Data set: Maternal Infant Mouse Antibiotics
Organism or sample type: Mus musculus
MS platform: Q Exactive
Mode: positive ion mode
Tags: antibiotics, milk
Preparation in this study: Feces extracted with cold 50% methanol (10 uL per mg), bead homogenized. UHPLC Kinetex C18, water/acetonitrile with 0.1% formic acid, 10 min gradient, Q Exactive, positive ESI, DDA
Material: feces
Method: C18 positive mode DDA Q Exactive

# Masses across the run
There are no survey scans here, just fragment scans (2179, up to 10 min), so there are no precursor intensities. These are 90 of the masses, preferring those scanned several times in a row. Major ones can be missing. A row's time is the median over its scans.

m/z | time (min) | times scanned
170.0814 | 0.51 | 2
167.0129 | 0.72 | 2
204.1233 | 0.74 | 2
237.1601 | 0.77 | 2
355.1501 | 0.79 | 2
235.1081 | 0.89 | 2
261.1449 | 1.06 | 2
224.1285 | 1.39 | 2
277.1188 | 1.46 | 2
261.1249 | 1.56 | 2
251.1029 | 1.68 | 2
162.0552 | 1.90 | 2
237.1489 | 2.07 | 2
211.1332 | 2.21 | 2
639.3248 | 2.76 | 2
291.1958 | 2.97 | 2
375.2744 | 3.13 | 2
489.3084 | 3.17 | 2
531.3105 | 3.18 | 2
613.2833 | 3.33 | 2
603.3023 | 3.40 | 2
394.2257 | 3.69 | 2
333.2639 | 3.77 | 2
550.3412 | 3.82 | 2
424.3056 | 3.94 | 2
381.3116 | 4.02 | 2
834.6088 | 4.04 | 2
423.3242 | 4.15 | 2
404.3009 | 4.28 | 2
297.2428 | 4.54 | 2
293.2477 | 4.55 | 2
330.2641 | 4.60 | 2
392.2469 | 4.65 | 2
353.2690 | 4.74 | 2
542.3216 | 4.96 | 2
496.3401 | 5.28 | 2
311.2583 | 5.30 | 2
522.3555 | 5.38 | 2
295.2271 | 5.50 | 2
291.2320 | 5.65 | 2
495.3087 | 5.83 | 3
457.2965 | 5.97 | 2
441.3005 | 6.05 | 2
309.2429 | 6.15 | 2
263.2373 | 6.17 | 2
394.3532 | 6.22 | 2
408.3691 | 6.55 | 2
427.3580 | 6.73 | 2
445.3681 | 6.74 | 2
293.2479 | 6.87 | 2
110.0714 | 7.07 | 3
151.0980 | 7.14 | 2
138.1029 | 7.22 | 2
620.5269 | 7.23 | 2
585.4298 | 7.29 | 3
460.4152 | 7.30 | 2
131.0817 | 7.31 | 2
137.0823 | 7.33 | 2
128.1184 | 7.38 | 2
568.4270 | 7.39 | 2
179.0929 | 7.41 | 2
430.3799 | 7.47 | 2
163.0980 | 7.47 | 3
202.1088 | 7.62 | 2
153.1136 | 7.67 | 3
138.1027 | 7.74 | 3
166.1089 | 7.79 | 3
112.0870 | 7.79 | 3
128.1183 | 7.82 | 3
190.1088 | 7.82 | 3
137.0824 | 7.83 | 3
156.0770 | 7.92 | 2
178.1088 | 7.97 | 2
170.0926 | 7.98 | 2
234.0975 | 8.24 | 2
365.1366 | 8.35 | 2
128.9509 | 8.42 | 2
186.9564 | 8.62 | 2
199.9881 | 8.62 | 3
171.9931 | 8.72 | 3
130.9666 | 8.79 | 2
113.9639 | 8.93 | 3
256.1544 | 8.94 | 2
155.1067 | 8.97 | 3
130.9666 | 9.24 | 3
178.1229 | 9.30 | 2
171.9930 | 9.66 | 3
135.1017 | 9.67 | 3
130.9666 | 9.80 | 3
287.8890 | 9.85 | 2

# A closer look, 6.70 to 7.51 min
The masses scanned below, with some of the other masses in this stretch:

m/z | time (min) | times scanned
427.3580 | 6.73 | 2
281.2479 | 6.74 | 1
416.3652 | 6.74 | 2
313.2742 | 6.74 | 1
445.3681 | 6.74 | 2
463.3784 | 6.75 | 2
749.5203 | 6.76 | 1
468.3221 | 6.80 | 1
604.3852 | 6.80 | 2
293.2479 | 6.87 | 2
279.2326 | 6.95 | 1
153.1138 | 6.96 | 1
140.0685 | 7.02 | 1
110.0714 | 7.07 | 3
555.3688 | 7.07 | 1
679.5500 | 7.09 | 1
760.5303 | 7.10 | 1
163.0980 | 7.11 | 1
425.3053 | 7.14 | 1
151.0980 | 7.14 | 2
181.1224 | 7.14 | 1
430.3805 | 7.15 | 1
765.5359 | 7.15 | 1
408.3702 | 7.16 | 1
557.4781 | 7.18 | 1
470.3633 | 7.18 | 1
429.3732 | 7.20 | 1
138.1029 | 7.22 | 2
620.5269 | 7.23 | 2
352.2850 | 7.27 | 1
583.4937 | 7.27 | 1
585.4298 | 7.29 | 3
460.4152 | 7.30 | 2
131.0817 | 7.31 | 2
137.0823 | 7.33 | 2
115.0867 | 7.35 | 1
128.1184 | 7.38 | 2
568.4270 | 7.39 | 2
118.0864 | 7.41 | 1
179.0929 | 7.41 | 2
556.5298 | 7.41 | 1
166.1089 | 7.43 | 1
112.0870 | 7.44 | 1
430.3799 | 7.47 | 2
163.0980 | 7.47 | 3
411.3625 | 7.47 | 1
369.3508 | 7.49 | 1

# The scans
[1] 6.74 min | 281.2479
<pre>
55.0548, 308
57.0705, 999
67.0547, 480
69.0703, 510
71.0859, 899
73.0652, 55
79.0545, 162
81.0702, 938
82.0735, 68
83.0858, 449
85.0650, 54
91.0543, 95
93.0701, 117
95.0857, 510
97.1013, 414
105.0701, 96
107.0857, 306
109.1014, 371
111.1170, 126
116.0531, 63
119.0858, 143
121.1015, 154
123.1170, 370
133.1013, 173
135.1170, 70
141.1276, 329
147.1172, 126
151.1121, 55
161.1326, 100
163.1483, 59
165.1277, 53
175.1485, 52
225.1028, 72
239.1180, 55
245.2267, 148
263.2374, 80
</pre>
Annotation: Ion formula C18H33O2+; adduct and structure open. Confidence 1.00.
Fragment ions: 263.2374: C18H31O+ loss of H2O; 245.2267: C18H29+ loss of 2 H2O; 165.1277: C11H17O+; 163.1483: C12H19+; 151.1121: C10H15O+; 147.1172: C11H15+; 141.1276: C9H17O+; 135.1170: C10H15+; 133.1013: C10H13+; 123.1170: C9H15+; 119.0858: C9H11+; 111.1170: C8H15+; 109.1014: C8H13+; 107.0857: C8H11+; 105.0701: C8H9+; 97.1013: C7H13+; 95.0857: C7H11+; 93.0701: C7H9+; 91.0543: C7H7+; 85.0650: C5H9O+; 83.0858: C6H11+; 81.0702: C6H9+; 79.0545: C6H7+; 73.0652: C4H9O+; 71.0859: C5H11+; 69.0703: C5H9+; 67.0547: C5H7+; 57.0705: C4H9+; 55.0548: C4H7+

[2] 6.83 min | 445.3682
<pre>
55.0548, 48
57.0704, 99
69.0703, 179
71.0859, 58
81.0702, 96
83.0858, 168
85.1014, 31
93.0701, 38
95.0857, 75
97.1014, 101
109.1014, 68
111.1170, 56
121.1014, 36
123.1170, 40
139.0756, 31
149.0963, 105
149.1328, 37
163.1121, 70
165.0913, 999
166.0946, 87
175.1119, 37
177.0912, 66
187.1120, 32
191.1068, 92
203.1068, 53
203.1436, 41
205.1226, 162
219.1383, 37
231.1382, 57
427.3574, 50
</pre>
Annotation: Ion formula C29H49O3+; adduct and structure open. Confidence 1.00.
Fragment ions: 427.3574: C29H47O2+ loss of H2O; 231.1382: C15H19O2+; 205.1226: C13H17O2+; 203.1436: C14H19O+; 203.1068: C13H15O2+; 191.1068: C12H15O2+; 177.0912: C11H13O2+; 165.0913: C10H13O2+; 163.1121: C11H15O+; 149.0963: C10H13O+; 111.1170: C8H15+; 109.1014: C8H13+; 97.1014: C7H13+; 95.0857: C7H11+; 83.0858: C6H11+; 81.0702: C6H9+; 71.0859: C5H11+; 69.0703: C5H9+; 57.0704: C4H9+; 55.0548: C4H7+

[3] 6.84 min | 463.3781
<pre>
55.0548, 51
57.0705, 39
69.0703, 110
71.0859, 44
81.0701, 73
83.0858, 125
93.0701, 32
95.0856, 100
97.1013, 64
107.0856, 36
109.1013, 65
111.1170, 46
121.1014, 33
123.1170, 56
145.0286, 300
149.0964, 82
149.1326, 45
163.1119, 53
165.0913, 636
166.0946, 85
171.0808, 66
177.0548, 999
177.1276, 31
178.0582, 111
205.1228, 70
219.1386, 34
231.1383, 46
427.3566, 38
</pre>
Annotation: Likely formula C29H50O4 ([M+H]+, ion C29H51O4+). Confidence 0.94.
Fragment ions: 231.1383: C15H19O2+; 205.1228: C13H17O2+; 177.0548: C10H9O3+; 171.0808: C12H11O+; 165.0913: C10H13O2+; 163.1119: C11H15O+; 149.1326: C11H17+; 149.0964: C10H13O+; 145.0286: C9H5O2+; 123.1170: C9H15+; 111.1170: C8H15+; 109.1013: C8H13+; 97.1013: C7H13+; 95.0856: C7H11+; 83.0858: C6H11+; 81.0701: C6H9+; 71.0859: C5H11+; 69.0703: C5H9+; 55.0548: C4H7+
Ranked candidates for C29H50O4 [M+H]+: 17% Cc1c(C)c2c(c(C)c1O)CCC(C)(CCCC(C)CCCC(C)(O)CCCC(C)(C)O)O2; 5% CC1=C(C)C(=O)C(CCC(C)(O)CCCC(C)CCCC(C)CCCC(C)CO)=C(C)C1=O; 5% Cc1c(C)c2c(c(C)c1O)CCC(C)(CCCC(C)CC(O)CC(C)CCCC(C)(C)O)O2; 73% something else

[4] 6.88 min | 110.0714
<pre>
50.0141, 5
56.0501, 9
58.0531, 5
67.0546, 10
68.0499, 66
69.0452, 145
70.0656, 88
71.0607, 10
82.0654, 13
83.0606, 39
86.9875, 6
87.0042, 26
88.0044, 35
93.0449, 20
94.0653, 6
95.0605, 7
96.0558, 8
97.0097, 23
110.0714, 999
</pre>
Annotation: Ion formula C5H8N3+; adduct and structure open. Confidence 1.00.
Fragment ions: 110.0714: precursor; 96.0558: C4H6N3+ loss of CH2; 93.0449: C5H5N2+ loss of NH3; 83.0606: C4H7N2+ loss of HCN; 71.0607: C3H7N2+ loss of C2HN; 70.0656: C4H8N+ loss of CN2; 69.0452: C3H5N2+ loss of C2H3N; 68.0499: C4H6N+ loss of CH2N2; 56.0501: C3H6N+ loss of C2H2N2

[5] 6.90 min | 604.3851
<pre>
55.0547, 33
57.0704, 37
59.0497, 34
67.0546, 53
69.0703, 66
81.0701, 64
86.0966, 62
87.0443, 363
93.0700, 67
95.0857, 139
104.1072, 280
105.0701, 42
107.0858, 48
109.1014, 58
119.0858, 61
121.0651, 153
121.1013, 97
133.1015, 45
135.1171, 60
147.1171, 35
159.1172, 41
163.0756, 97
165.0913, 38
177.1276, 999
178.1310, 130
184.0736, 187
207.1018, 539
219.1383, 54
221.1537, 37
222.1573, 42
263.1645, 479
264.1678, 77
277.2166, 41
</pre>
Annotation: Ion formula C34H54NO8+; adduct and structure open. Confidence 0.98.
Fragment ions: 277.2166: C18H29O2+; 263.1645: C16H23O3+; 219.1383: C14H19O2+; 207.1018: C12H15O3+; 177.1276: C12H17O+; 163.0756: C10H11O2+; 159.1172: C12H15+; 135.1171: C10H15+; 133.1015: C10H13+; 121.0651: C8H9O+; 119.0858: C9H11+; 109.1014: C8H13+; 107.0858: C8H11+; 105.0701: C8H9+; 95.0857: C7H11+; 93.0700: C7H9+; 87.0443: C4H7O2+; 81.0701: C6H9+; 69.0703: C5H9+; 67.0546: C5H7+

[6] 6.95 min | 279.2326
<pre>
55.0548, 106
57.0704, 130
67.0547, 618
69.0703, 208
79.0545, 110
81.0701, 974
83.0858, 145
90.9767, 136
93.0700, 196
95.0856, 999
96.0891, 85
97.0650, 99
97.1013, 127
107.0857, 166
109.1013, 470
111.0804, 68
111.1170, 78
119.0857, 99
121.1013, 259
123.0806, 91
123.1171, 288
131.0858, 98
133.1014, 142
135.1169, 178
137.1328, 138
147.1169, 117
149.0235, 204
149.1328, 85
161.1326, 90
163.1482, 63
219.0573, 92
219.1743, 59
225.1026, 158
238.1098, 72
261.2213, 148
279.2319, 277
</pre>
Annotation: Ion formula C18H31O2+; adduct and structure open. Confidence 1.00.
Fragment ions: 279.2319: precursor; 261.2213: C18H29O+ loss of H2O; 219.1743: C15H23O+ loss of C3H8O; 163.1482: C12H19+; 161.1326: C12H17+; 149.1328: C11H17+; 147.1169: C11H15+; 137.1328: C10H17+; 135.1169: C10H15+; 133.1014: C10H13+; 131.0858: C10H11+; 123.1171: C9H15+; 123.0806: C8H11O+; 119.0857: C9H11+; 111.1170: C8H15+; 111.0804: C7H11O+; 109.1013: C8H13+; 107.0857: C8H11+; 97.1013: C7H13+; 97.0650: C6H9O+; 95.0856: C7H11+; 93.0700: C7H9+; 83.0858: C6H11+; 81.0701: C6H9+; 79.0545: C6H7+; 69.0703: C5H9+; 67.0547: C5H7+; 57.0704: C4H9+; 55.0548: C4H7+

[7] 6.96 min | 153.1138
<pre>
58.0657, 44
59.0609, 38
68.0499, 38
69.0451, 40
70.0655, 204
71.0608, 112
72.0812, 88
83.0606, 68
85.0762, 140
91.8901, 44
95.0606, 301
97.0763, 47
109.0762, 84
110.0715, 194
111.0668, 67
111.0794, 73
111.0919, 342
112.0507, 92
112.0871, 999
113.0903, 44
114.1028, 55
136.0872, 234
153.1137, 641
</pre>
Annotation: Ion formula C7H13N4+; adduct and structure open. Confidence 0.98.
Fragment ions: 153.1137: precursor; 136.0872: C7H10N3+ loss of NH3; 114.1028: C5H12N3+ loss of C2HN; 112.0871: C5H10N3+ loss of C2H3N; 111.0919: C6H11N2+ loss of CH2N2; 111.0668: C4H7N4+ loss of C3H6; 110.0715: C5H8N3+ loss of C2H5N; 109.0762: C6H9N2+ loss of CH4N2; 97.0763: C5H9N2+ loss of C2H4N2; 95.0606: C5H7N2+ loss of C2H6N2; 85.0762: C4H9N2+ loss of C3H4N2; 83.0606: C4H7N2+ loss of C3H6N2; 72.0812: C4H10N+ loss of C3H3N3; 71.0608: C3H7N2+ loss of C4H6N2; 70.0655: C4H8N+ loss of C3H5N3; 69.0451: C3H5N2+ loss of C4H8N2; 58.0657: C3H8N+ loss of C4H5N3

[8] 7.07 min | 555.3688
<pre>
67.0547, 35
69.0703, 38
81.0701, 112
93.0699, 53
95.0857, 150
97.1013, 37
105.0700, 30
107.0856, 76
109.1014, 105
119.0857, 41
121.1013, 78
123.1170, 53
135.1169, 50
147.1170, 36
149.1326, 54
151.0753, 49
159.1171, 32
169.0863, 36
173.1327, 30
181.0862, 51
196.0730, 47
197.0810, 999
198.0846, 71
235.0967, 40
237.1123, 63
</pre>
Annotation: Ion formula C34H51O6+; adduct and structure open. Confidence 0.94.
Fragment ions: 237.1123: C13H17O4+; 197.0810: C10H13O4+; 181.0862: C10H13O3+; 151.0753: C9H11O2+; 149.1326: C11H17+; 135.1169: C10H15+; 123.1170: C9H15+; 119.0857: C9H11+; 109.1014: C8H13+; 107.0856: C8H11+; 95.0857: C7H11+; 93.0699: C7H9+; 81.0701: C6H9+

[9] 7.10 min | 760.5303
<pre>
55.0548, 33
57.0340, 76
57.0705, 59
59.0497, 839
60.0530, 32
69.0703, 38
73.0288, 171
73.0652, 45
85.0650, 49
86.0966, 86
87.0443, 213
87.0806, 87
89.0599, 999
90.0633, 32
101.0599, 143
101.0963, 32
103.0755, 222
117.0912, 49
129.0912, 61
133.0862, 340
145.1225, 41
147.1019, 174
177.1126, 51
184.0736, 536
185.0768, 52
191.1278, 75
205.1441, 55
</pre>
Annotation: [M+H]+ of PC O-36:8, C44H74NO7P (rule-based lipid annotation).
Fragment ions: 205.1441: C10H21O4+; 191.1278: C9H19O4+; 184.0736: C5H15NO4P+; 147.1019: C7H15O3+; 145.1225: C8H17O2+; 129.0912: C7H13O2+; 117.0912: C6H13O2+; 103.0755: C5H11O2+; 101.0599: C5H9O2+; 87.0806: C5H11O+; 87.0443: C4H7O2+; 86.0966: C5H12N+; 85.0650: C5H9O+; 73.0652: C4H9O+; 73.0288: C3H5O2+; 59.0497: C3H7O+; 57.0705: C4H9+; 57.0340: C3H5O+

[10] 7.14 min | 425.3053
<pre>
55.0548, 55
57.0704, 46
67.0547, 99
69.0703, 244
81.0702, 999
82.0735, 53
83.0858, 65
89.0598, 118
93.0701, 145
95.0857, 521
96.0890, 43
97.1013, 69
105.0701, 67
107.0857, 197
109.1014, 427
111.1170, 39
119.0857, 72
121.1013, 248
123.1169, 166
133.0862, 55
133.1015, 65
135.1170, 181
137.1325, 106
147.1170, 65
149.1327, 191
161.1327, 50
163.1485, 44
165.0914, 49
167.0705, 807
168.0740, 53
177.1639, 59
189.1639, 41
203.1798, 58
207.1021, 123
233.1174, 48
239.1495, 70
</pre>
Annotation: Ion formula C28H41O3+; adduct and structure open. Confidence 1.00.
Fragment ions: 233.1174: C14H17O3+; 207.1021: C12H15O3+; 203.1798: C15H23+; 189.1639: C14H21+; 177.1639: C13H21+; 167.0705: C9H11O3+; 165.0914: C10H13O2+; 163.1485: C12H19+; 161.1327: C12H17+; 149.1327: C11H17+; 147.1170: C11H15+; 137.1325: C10H17+; 135.1170: C10H15+; 133.1015: C10H13+; 123.1169: C9H15+; 119.0857: C9H11+; 109.1014: C8H13+; 107.0857: C8H11+; 105.0701: C8H9+; 97.1013: C7H13+; 95.0857: C7H11+; 93.0701: C7H9+; 83.0858: C6H11+; 81.0702: C6H9+; 69.0703: C5H9+; 67.0547: C5H7+; 57.0704: C4H9+; 55.0548: C4H7+

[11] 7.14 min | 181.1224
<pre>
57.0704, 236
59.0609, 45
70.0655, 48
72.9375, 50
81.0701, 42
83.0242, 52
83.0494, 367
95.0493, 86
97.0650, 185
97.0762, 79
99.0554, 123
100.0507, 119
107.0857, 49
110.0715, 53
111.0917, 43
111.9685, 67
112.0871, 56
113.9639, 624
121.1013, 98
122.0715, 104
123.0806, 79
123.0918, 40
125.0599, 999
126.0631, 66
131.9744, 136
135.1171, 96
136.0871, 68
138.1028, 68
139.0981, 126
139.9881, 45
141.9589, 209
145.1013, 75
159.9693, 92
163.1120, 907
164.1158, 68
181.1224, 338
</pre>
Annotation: Likely formula C11H16O2 ([M+H]+, ion C11H17O2+). Confidence 0.92.
Fragment ions: 181.1224: precursor; 163.1120: C11H15O+ loss of H2O; 145.1013: C11H13+ loss of 2 H2O; 135.1171: C10H15+ loss of CH2O2; 125.0599: C7H9O2+ loss of C4H8; 123.0806: C8H11O+ loss of C3H6O; 107.0857: C8H11+ loss of C3H6O2; 97.0650: C6H9O+ loss of C5H8O; 95.0493: C6H7O+ loss of C5H10O; 83.0494: C5H7O+ loss of C6H10O; 81.0701: C6H9+; 57.0704: C4H9+
Ranked candidates for C11H16O2 [M+H]+: 11% Dihydroactinidiolide, CC1(C)CCCC2(C)OC(=O)C=C12; 7% 2,2-dimethyl-5,6,7,8-tetrahydro-3H-chromen-4-one, CC1(C)CC(=O)C2=C(CCCC2)O1; 5% 5,5-dimethyl-4-prop-2-enylcyclohexane-1,3-dione, C=CCC1C(=O)CC(=O)CC1(C)C; 3% 2,2-dimethyl-4,5,6,7-tetrahydro-3H-chromen-8-one, CC1(C)CCC2=C(O1)C(=O)CCC2; 3% 4-acetyl-3,5,5-trimethylcyclohex-2-en-1-one, CC(=O)C1C(C)=CC(=O)CC1(C)C; 71% something else

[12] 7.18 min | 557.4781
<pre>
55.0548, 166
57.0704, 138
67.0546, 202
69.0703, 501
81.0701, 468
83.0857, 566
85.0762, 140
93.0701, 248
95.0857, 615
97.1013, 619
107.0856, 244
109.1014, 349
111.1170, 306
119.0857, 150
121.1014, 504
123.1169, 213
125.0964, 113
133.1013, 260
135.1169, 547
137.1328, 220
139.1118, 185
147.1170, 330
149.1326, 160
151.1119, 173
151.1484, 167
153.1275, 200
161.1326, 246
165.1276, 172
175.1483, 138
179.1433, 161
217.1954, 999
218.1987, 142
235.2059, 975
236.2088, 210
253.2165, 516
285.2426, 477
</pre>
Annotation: Level 4: C33H64O6 | [M+H]+.
Fragment ions: 285.2426: C17H33O3+; 253.2165: C16H29O2+; 235.2059: C16H27O+; 217.1954: C16H25+; 179.1433: C12H19O+; 175.1483: C13H19+; 165.1276: C11H17O+; 161.1326: C12H17+; 153.1275: C10H17O+; 151.1484: C11H19+; 151.1119: C10H15O+; 149.1326: C11H17+; 147.1170: C11H15+; 139.1118: C9H15O+; 137.1328: C10H17+; 135.1169: C10H15+; 133.1013: C10H13+; 125.0964: C8H13O+; 123.1169: C9H15+; 119.0857: C9H11+; 111.1170: C8H15+; 109.1014: C8H13+; 107.0856: C8H11+; 97.1013: C7H13+; 95.0857: C7H11+; 93.0701: C7H9+; 83.0857: C6H11+; 81.0701: C6H9+; 69.0703: C5H9+; 67.0546: C5H7+; 57.0704: C4H9+; 55.0548: C4H7+

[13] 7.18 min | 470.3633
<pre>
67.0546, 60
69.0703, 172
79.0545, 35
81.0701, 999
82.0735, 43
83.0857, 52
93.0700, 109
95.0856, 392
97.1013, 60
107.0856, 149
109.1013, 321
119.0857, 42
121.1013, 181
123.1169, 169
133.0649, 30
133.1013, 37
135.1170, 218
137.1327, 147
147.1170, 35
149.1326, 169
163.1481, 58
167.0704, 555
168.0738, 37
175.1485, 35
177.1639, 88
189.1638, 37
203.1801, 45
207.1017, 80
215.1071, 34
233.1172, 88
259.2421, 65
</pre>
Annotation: Ion formula C30H48NO3+; adduct and structure open. Confidence 1.00.
Fragment ions: 259.2421: C19H31+; 233.1172: C14H17O3+; 207.1017: C12H15O3+; 203.1801: C15H23+; 177.1639: C13H21+; 167.0704: C9H11O3+; 163.1481: C12H19+; 149.1326: C11H17+; 137.1327: C10H17+; 135.1170: C10H15+; 123.1169: C9H15+; 119.0857: C9H11+; 109.1013: C8H13+; 107.0856: C8H11+; 97.1013: C7H13+; 95.0856: C7H11+; 93.0700: C7H9+; 83.0857: C6H11+; 81.0701: C6H9+; 69.0703: C5H9+; 67.0546: C5H7+

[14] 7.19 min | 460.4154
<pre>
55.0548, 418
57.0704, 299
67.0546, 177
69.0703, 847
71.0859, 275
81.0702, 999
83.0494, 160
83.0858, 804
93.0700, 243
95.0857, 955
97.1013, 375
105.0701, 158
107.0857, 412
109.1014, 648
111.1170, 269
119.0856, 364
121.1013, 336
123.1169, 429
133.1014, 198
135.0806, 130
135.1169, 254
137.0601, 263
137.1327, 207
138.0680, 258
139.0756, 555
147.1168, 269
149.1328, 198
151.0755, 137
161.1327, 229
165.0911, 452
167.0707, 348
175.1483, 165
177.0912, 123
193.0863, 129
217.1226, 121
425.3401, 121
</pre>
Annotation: Likely formula C30H50O2 ([M+NH4]+, ion C30H54NO2+). Confidence 0.97.
Fragment ions: 217.1226: C14H17O2+; 177.0912: C11H13O2+; 175.1483: C13H19+; 165.0911: C10H13O2+; 161.1327: C12H17+; 151.0755: C9H11O2+; 149.1328: C11H17+; 147.1168: C11H15+; 139.0756: C8H11O2+; 138.0680: C8H10O2+•; 137.1327: C10H17+; 137.0601: C8H9O2+; 135.1169: C10H15+; 135.0806: C9H11O+; 133.1014: C10H13+; 123.1169: C9H15+; 119.0856: C9H11+; 111.1170: C8H15+; 109.1014: C8H13+; 107.0857: C8H11+; 105.0701: C8H9+; 97.1013: C7H13+; 95.0857: C7H11+; 93.0700: C7H9+; 83.0858: C6H11+; 83.0494: C5H7O+; 81.0702: C6H9+; 71.0859: C5H11+; 69.0703: C5H9+; 67.0546: C5H7+; 57.0704: C4H9+; 55.0548: C4H7+

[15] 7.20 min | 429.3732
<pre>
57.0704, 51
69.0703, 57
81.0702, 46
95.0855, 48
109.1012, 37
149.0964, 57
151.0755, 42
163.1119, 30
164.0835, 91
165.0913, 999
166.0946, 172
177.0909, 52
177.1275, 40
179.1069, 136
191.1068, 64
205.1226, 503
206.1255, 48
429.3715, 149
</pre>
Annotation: Ion formula C29H49O2+; adduct and structure open. Confidence 0.99. Class: Prenol lipids.
Fragment ions: 429.3715: precursor; 205.1226: C13H17O2+; 191.1068: C12H15O2+; 179.1069: C11H15O2+; 177.1275: C12H17O+; 177.0909: C11H13O2+; 165.0913: C10H13O2+; 151.0755: C9H11O2+; 149.0964: C10H13O+; 95.0855: C7H11+; 81.0702: C6H9+; 69.0703: C5H9+; 57.0704: C4H9+
Ranked candidates: 15% Cc1c(C)c2c(c(C)c1O)CCC(C)(C=CCC(C)CCCC(C)CCCC(C)C)O2 as [M+H]+; 6% Cc1c(C)c2c(c(C)c1O)CCC(C)(CCCC(C)CCCC(C)CCCC(C)(C)O)O2 as [M+H-H2O]+; 3% Cc1c(C)c2c(c(C)c1O)CCC(C)(CCCC(C)CC(O)CC(C)CCCC(C)C)O2 as [M+H-H2O]+; 76% something else

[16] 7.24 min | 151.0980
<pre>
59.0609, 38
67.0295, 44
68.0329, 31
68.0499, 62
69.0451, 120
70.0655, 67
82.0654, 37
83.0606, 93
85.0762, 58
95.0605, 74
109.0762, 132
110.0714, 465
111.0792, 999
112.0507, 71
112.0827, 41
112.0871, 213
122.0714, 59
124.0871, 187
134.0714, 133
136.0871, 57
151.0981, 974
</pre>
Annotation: Ion formula C7H11N4+; adduct and structure open. Confidence 0.99.
Fragment ions: 151.0981: precursor; 134.0714: C7H8N3+ loss of NH3; 124.0871: C6H10N3+ loss of HCN; 122.0714: C6H8N3+ loss of CH3N; 112.0871: C5H10N3+ loss of C2HN; 110.0714: C5H8N3+ loss of C2H3N; 109.0762: C6H9N2+ loss of CH2N2; 95.0605: C5H7N2+ loss of C2H4N2; 85.0762: C4H9N2+ loss of C3H2N2; 83.0606: C4H7N2+ loss of C3H4N2; 70.0655: C4H8N+ loss of C3H3N3; 69.0451: C3H5N2+ loss of C4H6N2; 68.0499: C4H6N+ loss of C3H5N3; 67.0295: C3H3N2+ loss of C4H8N2

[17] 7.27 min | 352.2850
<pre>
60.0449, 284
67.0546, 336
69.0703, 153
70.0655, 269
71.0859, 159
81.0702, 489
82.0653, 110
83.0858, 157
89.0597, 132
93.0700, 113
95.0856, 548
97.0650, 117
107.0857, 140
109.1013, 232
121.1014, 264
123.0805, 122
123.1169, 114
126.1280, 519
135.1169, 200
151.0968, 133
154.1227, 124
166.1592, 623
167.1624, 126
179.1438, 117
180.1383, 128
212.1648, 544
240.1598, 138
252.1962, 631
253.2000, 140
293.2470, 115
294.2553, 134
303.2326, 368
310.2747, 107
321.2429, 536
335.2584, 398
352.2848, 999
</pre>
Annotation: Ion formula C21H38NO3+; adduct and structure open. Confidence 0.97.
Fragment ions: 352.2848: precursor; 335.2584: C21H35O3+ loss of NH3; 321.2429: C20H33O3+ loss of CH5N; 310.2747: C19H36NO2+ loss of C2H2O; 303.2326: C20H31O2+; 293.2470: C19H33O2+ loss of C2H5NO; 252.1962: C15H26NO2+; 240.1598: C13H22NO3+; 212.1648: C12H22NO2+; 180.1383: C11H18NO+; 179.1438: C12H19O+; 166.1592: C11H20N+; 154.1227: C9H16NO+; 135.1169: C10H15+; 126.1280: C8H16N+; 123.1169: C9H15+; 123.0805: C8H11O+; 109.1013: C8H13+; 107.0857: C8H11+; 97.0650: C6H9O+; 95.0856: C7H11+; 93.0700: C7H9+; 83.0858: C6H11+; 82.0653: C5H8N+; 81.0702: C6H9+; 71.0859: C5H11+; 70.0655: C4H8N+; 69.0703: C5H9+; 67.0546: C5H7+; 60.0449: C2H6NO+

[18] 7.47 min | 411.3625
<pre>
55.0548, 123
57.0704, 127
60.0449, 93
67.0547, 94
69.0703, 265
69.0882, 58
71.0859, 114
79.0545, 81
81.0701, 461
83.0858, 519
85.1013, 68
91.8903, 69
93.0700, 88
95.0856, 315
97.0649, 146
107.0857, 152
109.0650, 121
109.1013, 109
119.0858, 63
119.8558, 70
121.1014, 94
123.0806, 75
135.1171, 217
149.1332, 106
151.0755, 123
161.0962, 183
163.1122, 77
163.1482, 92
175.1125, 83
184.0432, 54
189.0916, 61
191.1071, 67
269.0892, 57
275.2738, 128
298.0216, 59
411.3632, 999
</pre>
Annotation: Ion formula C29H47O+; adduct and structure open. Confidence 1.00. Class: Steroids and steroid derivatives.
Fragment ions: 411.3632: precursor; 275.2738: C20H35+; 175.1125: C12H15O+; 163.1482: C12H19+; 163.1122: C11H15O+; 161.0962: C11H13O+; 149.1332: C11H17+; 135.1171: C10H15+; 123.0806: C8H11O+; 119.0858: C9H11+; 109.1013: C8H13+; 109.0650: C7H9O+; 107.0857: C8H11+; 97.0649: C6H9O+; 95.0856: C7H11+; 93.0700: C7H9+; 85.1013: C6H13+; 83.0858: C6H11+; 81.0701: C6H9+; 79.0545: C6H7+; 71.0859: C5H11+; 69.0703: C5H9+; 67.0547: C5H7+; 57.0704: C4H9+; 55.0548: C4H7+

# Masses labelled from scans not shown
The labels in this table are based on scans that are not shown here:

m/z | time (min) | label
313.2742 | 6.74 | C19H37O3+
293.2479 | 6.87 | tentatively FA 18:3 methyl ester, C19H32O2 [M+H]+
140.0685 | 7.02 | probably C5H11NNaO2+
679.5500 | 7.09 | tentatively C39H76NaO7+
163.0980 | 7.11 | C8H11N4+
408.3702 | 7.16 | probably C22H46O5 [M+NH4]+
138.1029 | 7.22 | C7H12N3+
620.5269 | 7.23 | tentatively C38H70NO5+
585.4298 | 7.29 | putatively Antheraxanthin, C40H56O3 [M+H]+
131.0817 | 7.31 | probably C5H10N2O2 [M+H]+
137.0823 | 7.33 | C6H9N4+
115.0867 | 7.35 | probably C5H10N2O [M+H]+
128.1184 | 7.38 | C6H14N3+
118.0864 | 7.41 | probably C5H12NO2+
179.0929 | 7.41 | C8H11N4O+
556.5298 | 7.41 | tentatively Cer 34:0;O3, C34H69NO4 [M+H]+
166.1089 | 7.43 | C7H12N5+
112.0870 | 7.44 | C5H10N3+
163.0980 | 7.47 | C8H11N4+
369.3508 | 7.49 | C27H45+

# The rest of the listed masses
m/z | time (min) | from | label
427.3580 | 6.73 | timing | probably [M+H-2H2O]+ of the molecule that gives 463.3784 (C29H50O4)
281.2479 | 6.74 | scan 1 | C18H33O2+
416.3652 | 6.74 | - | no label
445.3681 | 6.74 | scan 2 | C29H49O3+
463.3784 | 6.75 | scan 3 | probably C29H50O4 [M+H]+
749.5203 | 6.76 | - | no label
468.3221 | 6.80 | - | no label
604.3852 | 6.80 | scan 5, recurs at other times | C34H54NO8+ (perhaps background, or a peak's tail)
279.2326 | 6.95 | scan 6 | C18H31O2+
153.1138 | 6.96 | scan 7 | C7H13N4+
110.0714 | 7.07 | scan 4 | C5H8N3+
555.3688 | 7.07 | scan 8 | C34H51O6+
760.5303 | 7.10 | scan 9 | PC O-36:8, C44H74NO7P [M+H]+
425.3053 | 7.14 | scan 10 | C28H41O3+
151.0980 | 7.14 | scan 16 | C7H11N4+
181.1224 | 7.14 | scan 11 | probably C11H16O2 [M+H]+
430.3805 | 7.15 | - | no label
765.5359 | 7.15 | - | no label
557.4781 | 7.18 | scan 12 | probably C33H64O6 [M+H]+
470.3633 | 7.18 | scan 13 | C30H48NO3+
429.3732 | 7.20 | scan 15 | C29H49O2+
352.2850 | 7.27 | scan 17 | C21H38NO3+
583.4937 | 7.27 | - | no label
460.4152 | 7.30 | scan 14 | probably C30H50O2 [M+NH4]+
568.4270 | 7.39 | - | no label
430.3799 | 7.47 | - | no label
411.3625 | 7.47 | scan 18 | C29H47O+

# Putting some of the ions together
- At 6.75 min, 2 masses probably come from one molecule, C29H50O4: 463.3784 [M+H]+ and 427.3580 [M+H-2H2O]+.